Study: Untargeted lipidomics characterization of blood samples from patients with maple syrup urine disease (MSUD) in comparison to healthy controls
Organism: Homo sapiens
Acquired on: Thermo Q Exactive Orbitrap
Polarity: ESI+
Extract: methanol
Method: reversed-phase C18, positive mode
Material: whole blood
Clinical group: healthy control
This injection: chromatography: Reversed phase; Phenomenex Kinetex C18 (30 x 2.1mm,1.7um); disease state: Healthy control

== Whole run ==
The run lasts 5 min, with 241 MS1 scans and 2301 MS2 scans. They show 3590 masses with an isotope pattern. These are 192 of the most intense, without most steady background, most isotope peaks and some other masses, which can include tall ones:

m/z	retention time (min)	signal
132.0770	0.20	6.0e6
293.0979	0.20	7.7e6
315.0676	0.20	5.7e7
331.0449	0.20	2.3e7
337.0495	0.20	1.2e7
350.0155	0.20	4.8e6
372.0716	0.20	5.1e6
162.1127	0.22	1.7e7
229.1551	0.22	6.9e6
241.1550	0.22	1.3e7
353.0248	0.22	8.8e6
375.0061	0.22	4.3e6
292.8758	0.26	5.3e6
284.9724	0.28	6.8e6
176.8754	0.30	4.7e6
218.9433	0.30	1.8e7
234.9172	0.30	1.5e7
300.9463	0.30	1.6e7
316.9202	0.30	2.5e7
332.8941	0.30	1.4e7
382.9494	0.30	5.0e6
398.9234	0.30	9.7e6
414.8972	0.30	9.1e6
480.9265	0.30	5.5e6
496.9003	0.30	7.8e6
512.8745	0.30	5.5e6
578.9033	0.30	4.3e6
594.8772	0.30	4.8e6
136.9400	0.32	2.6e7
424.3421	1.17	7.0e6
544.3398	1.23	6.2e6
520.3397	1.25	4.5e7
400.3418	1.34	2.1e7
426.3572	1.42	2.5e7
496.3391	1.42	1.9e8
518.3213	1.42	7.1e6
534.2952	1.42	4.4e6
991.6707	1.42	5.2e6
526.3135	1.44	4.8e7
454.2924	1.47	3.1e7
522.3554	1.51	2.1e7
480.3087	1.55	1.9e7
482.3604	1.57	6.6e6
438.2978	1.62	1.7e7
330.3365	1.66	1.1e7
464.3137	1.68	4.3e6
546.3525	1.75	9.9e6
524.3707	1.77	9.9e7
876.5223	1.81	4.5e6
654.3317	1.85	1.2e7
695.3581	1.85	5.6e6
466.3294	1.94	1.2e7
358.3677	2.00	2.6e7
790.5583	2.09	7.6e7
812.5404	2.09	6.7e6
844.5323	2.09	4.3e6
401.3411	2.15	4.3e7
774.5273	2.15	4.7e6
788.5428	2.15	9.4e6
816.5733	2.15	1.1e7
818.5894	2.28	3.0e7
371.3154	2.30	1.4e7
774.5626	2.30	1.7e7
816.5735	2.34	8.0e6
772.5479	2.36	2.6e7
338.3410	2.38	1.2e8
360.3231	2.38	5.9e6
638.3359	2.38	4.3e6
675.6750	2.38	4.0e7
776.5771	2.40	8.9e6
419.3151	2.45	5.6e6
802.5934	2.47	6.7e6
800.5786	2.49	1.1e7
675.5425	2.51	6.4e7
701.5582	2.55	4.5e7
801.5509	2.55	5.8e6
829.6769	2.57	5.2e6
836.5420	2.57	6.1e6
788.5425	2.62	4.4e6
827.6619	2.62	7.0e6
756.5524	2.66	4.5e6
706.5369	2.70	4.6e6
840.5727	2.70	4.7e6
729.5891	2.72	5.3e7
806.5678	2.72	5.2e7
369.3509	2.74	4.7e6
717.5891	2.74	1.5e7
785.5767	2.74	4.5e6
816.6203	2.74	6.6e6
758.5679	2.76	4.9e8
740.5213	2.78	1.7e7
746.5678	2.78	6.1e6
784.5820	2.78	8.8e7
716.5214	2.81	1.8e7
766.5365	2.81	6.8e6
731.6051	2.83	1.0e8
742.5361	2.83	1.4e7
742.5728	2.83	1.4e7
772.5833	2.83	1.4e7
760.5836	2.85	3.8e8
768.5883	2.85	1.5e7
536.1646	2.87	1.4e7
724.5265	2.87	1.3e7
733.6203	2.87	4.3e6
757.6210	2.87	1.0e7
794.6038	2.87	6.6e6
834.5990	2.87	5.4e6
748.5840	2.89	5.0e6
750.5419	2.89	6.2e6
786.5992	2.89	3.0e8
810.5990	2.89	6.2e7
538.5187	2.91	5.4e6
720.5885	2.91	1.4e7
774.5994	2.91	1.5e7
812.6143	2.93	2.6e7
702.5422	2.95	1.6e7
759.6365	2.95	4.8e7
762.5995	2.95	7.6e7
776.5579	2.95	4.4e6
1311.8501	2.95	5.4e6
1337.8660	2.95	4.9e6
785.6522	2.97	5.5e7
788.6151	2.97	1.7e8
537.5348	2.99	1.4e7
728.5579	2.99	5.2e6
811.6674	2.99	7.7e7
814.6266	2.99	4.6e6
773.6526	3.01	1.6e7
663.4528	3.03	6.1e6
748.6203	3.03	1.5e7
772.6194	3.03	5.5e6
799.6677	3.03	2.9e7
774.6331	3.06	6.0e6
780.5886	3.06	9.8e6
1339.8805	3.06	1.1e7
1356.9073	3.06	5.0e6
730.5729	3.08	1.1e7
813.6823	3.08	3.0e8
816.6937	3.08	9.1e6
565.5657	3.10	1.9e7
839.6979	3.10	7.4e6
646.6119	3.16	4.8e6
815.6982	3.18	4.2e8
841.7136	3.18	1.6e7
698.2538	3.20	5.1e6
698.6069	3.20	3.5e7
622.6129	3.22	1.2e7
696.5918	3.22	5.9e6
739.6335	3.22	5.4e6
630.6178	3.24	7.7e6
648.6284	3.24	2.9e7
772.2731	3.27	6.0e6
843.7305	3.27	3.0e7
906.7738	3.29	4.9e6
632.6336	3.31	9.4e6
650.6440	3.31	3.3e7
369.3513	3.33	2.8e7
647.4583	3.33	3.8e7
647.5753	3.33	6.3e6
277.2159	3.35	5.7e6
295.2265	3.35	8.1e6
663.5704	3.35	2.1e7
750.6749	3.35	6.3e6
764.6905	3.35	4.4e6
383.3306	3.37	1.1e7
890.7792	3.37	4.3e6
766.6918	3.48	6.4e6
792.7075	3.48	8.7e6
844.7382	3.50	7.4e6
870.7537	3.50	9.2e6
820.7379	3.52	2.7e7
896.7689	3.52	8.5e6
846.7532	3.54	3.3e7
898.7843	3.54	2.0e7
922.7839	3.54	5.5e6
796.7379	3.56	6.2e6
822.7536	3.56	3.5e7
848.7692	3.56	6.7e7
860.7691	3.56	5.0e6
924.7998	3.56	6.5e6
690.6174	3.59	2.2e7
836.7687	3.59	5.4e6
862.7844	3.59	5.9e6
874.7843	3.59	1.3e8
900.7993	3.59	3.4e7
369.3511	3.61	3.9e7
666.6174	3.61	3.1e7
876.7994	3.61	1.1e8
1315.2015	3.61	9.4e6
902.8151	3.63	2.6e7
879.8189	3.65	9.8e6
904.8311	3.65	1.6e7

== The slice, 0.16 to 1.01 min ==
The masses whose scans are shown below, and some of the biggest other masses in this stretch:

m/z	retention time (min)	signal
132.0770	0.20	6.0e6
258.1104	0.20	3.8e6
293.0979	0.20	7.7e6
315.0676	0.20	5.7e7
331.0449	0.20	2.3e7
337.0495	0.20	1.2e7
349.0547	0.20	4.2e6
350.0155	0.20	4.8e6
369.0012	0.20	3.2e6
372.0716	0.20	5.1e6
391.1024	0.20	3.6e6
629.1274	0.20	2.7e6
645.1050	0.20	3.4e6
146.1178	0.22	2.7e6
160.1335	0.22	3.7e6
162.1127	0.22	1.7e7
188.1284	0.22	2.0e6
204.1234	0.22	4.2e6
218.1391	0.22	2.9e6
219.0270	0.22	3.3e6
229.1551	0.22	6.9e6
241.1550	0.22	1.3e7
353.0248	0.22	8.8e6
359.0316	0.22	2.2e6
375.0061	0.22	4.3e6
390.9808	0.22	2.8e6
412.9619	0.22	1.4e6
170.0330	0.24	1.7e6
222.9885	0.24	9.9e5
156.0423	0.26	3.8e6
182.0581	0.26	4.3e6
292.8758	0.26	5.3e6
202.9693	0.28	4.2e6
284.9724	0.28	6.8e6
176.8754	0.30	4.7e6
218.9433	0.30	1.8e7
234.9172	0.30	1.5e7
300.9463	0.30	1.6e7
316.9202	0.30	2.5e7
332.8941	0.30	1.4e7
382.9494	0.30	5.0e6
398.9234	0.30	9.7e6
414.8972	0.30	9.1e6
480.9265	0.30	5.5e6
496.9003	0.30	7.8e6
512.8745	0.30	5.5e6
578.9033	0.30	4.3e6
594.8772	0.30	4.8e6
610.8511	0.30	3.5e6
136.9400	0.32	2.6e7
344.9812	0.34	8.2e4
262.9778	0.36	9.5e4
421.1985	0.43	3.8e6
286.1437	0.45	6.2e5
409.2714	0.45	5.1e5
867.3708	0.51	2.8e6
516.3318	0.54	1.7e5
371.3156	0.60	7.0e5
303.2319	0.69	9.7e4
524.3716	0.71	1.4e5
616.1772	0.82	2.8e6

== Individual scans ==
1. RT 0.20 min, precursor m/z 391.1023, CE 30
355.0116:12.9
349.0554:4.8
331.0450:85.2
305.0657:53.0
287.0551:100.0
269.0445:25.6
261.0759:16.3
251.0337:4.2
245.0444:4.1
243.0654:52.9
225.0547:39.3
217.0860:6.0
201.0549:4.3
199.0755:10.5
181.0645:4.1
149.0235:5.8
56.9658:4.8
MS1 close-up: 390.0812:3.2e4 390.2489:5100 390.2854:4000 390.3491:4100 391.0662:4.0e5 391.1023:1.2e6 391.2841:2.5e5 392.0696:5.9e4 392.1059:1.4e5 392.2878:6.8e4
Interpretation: Tentative formulas, best first: C13H20N4O8P+, score 0.14. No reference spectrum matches.

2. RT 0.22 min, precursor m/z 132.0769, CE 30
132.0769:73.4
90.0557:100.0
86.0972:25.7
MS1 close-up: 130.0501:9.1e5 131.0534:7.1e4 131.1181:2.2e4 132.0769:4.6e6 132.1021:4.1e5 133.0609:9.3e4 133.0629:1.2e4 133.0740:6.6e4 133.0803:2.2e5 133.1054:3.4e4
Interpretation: [M+H]+ of C4H9N3O2, probably Creatine, CN(CC(=O)O)C(=N)N. Confidence 0.89.
Peak formulas, by exact mass:
  90.0557 = C3H8NO2+ loss of CH2N2
  132.0769 = C4H10N3O2+ (precursor)
Candidates for C4H9N3O2 [M+H]+, with the chance of each:
  Creatine, CN(CC(=O)O)C(=N)N: 89%
  other: 11%

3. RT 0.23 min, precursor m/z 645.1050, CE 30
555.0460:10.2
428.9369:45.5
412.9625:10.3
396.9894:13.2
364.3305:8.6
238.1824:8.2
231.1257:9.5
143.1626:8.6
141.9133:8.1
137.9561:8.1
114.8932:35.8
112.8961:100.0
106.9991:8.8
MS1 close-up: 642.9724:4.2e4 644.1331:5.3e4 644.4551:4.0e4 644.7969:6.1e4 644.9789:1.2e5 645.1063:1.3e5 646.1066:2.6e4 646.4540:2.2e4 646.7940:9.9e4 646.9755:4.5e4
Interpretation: Reads as inorganic or metal-containing ion. Confidence 0.80. The spectrum may be mixed.

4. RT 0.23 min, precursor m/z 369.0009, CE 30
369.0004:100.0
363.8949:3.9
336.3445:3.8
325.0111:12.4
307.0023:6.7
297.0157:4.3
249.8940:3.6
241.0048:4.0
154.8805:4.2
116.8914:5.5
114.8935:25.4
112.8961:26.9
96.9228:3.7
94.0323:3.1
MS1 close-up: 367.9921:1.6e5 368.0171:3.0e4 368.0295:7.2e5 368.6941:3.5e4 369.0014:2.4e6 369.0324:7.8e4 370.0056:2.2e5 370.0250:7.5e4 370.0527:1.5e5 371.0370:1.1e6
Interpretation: Reads as inorganic or metal-containing ion. Confidence 0.80.

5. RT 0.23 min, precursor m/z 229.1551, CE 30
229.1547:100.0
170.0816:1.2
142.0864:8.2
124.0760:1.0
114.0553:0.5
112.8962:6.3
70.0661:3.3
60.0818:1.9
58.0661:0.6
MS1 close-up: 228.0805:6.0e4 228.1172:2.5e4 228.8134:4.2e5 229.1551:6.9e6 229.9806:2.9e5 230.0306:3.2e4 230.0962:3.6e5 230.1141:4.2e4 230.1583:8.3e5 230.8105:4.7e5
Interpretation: [M]+ of C11H21N2O3; best candidate, uncertain: Tmap, CC(C(=O)N1CCCC1C(=O)[O-])[N+](C)(C)C. Confidence 0.68. Class: Carboxylic acids and derivatives.
Peak formulas, by exact mass:
  58.0661 = C3H8N+
  60.0818 = C3H10N+
  70.0661 = C4H8N+
  114.0553 = C5H8NO2+
  124.0760 = C7H10NO+
  142.0864 = C7H12NO2+ loss of C4H9NO
  170.0816 = C8H12NO3+ loss of C3H9N
  229.1547 = C11H21N2O3+ (precursor)
Candidates for C11H20N2O3 [M]+, with the chance of each:
  Tmap, CC(C(=O)N1CCCC1C(=O)[O-])[N+](C)(C)C: 68%
  other: 32%

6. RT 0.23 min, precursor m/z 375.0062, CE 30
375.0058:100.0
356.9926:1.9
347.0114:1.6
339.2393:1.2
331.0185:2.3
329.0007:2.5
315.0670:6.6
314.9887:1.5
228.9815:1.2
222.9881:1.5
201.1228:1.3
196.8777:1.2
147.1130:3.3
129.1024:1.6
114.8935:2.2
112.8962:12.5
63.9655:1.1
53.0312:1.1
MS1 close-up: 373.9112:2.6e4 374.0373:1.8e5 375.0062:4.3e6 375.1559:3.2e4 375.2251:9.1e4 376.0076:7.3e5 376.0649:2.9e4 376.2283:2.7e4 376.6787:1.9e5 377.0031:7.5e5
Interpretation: Neutral losses: CO2 to 331.0185. Small ions: 147.1130 C6H15N2O2+. Formula: undetermined. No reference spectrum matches.

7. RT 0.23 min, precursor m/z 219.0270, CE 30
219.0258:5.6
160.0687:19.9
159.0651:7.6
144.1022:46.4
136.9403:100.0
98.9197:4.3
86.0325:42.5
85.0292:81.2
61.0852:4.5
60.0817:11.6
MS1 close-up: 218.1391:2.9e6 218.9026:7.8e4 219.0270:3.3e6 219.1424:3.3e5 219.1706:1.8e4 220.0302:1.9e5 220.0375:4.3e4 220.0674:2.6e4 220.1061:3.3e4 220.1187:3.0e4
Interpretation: Small ions: 85.0292 C4H5O2+. Formula: undetermined. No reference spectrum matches.

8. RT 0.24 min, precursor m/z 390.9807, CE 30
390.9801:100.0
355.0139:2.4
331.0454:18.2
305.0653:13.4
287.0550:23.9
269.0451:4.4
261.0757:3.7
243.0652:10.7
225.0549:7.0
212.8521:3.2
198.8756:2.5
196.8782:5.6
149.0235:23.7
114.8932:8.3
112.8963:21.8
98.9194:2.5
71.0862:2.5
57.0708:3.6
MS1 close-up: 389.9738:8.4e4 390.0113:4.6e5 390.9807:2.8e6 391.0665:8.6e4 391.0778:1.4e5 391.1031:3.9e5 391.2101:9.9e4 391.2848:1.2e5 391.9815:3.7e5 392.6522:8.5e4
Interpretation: Small ions: 71.0862 C5H11+, 57.0708 C4H9+. Formula: undetermined. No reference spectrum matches.

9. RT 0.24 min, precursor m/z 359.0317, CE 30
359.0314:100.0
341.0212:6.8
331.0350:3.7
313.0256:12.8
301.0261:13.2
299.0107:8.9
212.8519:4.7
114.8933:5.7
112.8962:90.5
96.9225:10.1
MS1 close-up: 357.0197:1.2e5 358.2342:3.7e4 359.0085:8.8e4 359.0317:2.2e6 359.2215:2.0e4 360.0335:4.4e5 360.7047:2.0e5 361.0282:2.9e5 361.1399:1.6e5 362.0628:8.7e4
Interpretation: Reads as inorganic or metal-containing ion. Confidence 0.80.

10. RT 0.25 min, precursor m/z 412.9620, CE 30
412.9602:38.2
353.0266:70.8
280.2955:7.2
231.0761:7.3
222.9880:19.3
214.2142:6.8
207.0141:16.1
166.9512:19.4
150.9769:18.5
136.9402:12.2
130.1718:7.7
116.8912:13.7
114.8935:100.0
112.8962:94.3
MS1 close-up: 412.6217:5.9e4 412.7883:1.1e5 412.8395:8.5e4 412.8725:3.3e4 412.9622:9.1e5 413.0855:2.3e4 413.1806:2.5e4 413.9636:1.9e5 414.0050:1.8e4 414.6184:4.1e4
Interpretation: Reads as inorganic or metal-containing ion. Confidence 0.80.

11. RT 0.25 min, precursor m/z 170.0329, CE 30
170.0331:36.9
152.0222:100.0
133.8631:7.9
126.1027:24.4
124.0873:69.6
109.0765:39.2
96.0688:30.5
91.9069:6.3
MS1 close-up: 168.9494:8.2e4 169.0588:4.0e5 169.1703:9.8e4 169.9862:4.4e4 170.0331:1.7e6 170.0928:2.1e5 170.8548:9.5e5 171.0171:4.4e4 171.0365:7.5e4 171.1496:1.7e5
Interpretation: Neutral losses: H2O to 152.0222. Formula: undetermined. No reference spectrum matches.

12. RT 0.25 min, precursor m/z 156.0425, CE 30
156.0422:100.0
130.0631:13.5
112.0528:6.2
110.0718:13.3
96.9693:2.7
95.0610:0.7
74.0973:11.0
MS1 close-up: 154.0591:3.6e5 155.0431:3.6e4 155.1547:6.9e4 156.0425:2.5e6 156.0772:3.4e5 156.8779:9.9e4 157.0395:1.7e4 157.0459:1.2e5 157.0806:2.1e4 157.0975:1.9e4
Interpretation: Neutral losses: CO2 to 112.0528, C3H9N to 96.9693. Formula: undetermined. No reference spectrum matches.

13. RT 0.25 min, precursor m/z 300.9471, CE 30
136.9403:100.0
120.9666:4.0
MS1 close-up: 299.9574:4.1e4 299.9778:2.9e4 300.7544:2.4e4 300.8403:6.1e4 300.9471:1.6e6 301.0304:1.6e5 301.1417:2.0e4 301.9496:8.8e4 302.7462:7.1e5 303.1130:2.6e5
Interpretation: Likely salt cluster ion: C6H9O6Na2K2+. Confidence 0.97.

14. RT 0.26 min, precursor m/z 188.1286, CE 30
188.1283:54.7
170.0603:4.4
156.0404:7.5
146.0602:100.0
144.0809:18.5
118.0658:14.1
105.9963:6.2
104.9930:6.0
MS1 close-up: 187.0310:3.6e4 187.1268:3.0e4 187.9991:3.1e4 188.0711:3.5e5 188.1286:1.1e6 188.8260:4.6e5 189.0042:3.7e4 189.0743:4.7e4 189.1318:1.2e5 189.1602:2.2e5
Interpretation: Formula: undetermined. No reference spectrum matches.

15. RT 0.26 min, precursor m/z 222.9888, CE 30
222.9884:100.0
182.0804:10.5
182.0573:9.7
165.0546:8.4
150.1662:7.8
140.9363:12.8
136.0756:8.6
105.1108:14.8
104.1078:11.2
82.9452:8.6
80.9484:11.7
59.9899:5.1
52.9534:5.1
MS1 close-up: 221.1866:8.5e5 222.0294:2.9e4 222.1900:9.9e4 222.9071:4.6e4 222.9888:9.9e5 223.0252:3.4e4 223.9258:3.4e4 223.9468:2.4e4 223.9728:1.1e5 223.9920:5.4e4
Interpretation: Reads as inorganic or metal-containing ion. A better scan would help confirm this. Confidence 0.78.

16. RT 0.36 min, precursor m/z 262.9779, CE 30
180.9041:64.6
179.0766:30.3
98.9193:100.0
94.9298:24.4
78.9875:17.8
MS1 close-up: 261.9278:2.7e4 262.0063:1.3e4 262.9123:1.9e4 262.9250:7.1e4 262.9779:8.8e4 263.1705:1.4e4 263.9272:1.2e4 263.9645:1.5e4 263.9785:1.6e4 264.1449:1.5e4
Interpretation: Reads as inorganic or metal-containing ion. Confidence 0.65. The spectrum may be mixed.

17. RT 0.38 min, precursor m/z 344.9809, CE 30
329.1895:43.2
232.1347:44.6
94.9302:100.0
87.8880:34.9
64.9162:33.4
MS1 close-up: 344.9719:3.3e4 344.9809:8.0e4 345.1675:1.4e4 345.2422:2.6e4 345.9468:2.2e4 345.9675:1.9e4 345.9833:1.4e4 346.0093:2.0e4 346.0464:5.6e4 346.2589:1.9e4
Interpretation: Reads as inorganic or metal-containing ion. Confidence 0.65. The spectrum may be mixed.

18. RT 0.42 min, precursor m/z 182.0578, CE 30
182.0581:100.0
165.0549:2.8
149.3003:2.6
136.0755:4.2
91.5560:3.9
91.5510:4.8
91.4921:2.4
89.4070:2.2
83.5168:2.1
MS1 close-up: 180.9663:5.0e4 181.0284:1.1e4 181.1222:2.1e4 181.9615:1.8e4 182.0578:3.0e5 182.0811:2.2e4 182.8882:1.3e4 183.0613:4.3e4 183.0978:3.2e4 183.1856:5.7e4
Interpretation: Ion formula C7H13KNO2+; adduct and structure open. This ion alone may not settle the call.

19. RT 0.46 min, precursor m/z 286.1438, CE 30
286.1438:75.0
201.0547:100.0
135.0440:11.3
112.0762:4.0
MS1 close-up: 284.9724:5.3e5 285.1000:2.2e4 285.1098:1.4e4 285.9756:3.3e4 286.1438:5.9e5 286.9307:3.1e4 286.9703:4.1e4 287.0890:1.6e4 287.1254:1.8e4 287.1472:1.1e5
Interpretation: Ion formula probably C17H20NO3+. This spectrum alone may not be enough to confirm it.

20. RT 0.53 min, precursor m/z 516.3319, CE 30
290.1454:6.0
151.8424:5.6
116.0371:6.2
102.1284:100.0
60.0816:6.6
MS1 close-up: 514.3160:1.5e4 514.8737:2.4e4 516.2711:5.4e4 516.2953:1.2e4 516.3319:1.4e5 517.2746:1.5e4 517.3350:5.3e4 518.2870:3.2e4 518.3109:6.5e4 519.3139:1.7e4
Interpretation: Small ions: 102.1284 C6H16N+, 60.0816 C3H10N+. Formula: undetermined. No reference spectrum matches.

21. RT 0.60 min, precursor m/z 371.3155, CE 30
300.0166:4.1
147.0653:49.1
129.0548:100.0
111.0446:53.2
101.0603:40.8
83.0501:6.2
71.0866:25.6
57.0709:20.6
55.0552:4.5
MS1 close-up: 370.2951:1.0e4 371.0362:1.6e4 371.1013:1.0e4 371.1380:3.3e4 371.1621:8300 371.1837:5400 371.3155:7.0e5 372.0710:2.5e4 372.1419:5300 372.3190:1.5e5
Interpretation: [M+H]+ of Di(2-ethylhexyl) adipate (C22H42O4); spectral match. CCCCC(CC)COC(=O)CCCCC(=O)OCC(CC)CCCC.
Peak formulas, by exact mass:
  55.0552 = C4H7+
  57.0709 = C4H9+
  71.0866 = C5H11+
  83.0501 = C5H7O+
  101.0603 = C5H9O2+
  111.0446 = C6H7O2+
  129.0548 = C6H9O3+
  147.0653 = C6H11O4+

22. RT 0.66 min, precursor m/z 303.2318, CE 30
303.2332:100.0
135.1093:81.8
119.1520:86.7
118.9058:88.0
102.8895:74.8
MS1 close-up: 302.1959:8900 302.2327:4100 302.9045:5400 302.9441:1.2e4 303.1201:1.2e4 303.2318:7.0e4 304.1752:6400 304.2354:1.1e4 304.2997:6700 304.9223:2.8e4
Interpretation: Ion formula probably C20H31O2+. Some main peaks are unassigned, so the spectrum may be mixed.

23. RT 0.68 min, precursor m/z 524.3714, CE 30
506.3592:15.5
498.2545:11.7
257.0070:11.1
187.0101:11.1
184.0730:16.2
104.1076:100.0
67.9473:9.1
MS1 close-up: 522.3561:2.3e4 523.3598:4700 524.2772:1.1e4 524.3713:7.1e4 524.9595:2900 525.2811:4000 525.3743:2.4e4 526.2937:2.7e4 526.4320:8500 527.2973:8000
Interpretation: Ion formula probably C26H55NO7P+. Confidence 0.90. Class: Glycerophospholipids. A better scan would help confirm this.
Peak formulas, by exact mass:
  104.1076 = C5H14NO+

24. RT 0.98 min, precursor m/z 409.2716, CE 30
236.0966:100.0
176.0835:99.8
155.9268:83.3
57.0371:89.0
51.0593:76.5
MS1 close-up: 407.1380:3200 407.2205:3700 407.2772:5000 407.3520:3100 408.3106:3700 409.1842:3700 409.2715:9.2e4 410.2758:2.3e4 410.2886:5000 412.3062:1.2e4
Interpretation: Ion formula C22H42KO4+; adduct and structure open. This ion alone may not settle the call. Some main peaks are unassigned, so the spectrum may be mixed.

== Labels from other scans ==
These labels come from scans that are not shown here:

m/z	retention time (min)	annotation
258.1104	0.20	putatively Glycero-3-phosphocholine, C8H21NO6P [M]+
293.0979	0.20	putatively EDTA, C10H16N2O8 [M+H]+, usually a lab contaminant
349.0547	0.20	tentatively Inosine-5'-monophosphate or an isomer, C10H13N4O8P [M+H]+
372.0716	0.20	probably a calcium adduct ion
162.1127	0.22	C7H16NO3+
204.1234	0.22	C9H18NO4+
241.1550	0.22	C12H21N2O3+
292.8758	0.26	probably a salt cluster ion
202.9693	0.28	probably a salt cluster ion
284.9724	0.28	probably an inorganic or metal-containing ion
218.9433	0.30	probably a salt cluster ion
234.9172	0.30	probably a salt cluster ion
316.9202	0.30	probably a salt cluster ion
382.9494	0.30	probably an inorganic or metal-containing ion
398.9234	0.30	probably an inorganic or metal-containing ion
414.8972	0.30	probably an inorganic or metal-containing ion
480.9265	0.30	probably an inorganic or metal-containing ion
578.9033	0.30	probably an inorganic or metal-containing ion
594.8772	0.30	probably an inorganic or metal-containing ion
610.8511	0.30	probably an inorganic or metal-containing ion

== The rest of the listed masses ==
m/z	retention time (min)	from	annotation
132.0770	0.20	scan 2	likely Creatine, C4H9N3O2 [M+H]+
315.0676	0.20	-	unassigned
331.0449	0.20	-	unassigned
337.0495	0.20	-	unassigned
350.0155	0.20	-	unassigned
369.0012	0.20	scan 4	probably an inorganic or metal-containing ion
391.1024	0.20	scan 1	unassigned
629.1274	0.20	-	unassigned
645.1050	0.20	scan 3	probably an inorganic or metal-containing ion
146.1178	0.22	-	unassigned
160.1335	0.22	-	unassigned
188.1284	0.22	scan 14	unassigned
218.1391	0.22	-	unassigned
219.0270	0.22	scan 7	unassigned
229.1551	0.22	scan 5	tentatively Tmap, C11H21N2O3 [M]+
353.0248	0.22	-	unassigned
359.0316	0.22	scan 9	probably an inorganic or metal-containing ion
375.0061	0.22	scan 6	unassigned
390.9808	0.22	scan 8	unassigned
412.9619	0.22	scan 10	probably an inorganic or metal-containing ion
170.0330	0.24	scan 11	unassigned
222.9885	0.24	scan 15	probably an inorganic or metal-containing ion
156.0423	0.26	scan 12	unassigned
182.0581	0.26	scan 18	probably C7H13KNO2+
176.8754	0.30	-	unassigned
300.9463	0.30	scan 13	probably a salt cluster ion
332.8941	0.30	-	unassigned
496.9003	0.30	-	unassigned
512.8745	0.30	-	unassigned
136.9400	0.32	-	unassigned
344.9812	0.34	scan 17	probably an inorganic or metal-containing ion
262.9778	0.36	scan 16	probably an inorganic or metal-containing ion
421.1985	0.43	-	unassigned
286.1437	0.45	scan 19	tentatively C17H20NO3+
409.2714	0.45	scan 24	probably C22H42KO4+ (the spectrum may be mixed)
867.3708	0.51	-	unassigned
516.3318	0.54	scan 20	unassigned
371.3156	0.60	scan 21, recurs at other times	putatively Di(2-ethylhexyl) adipate, C22H42O4 [M+H]+, usually a lab contaminant (perhaps background, or a peak's tail)
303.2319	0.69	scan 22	tentatively C20H31O2+ (the spectrum may be mixed)
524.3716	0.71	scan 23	tentatively C26H55NO7P+
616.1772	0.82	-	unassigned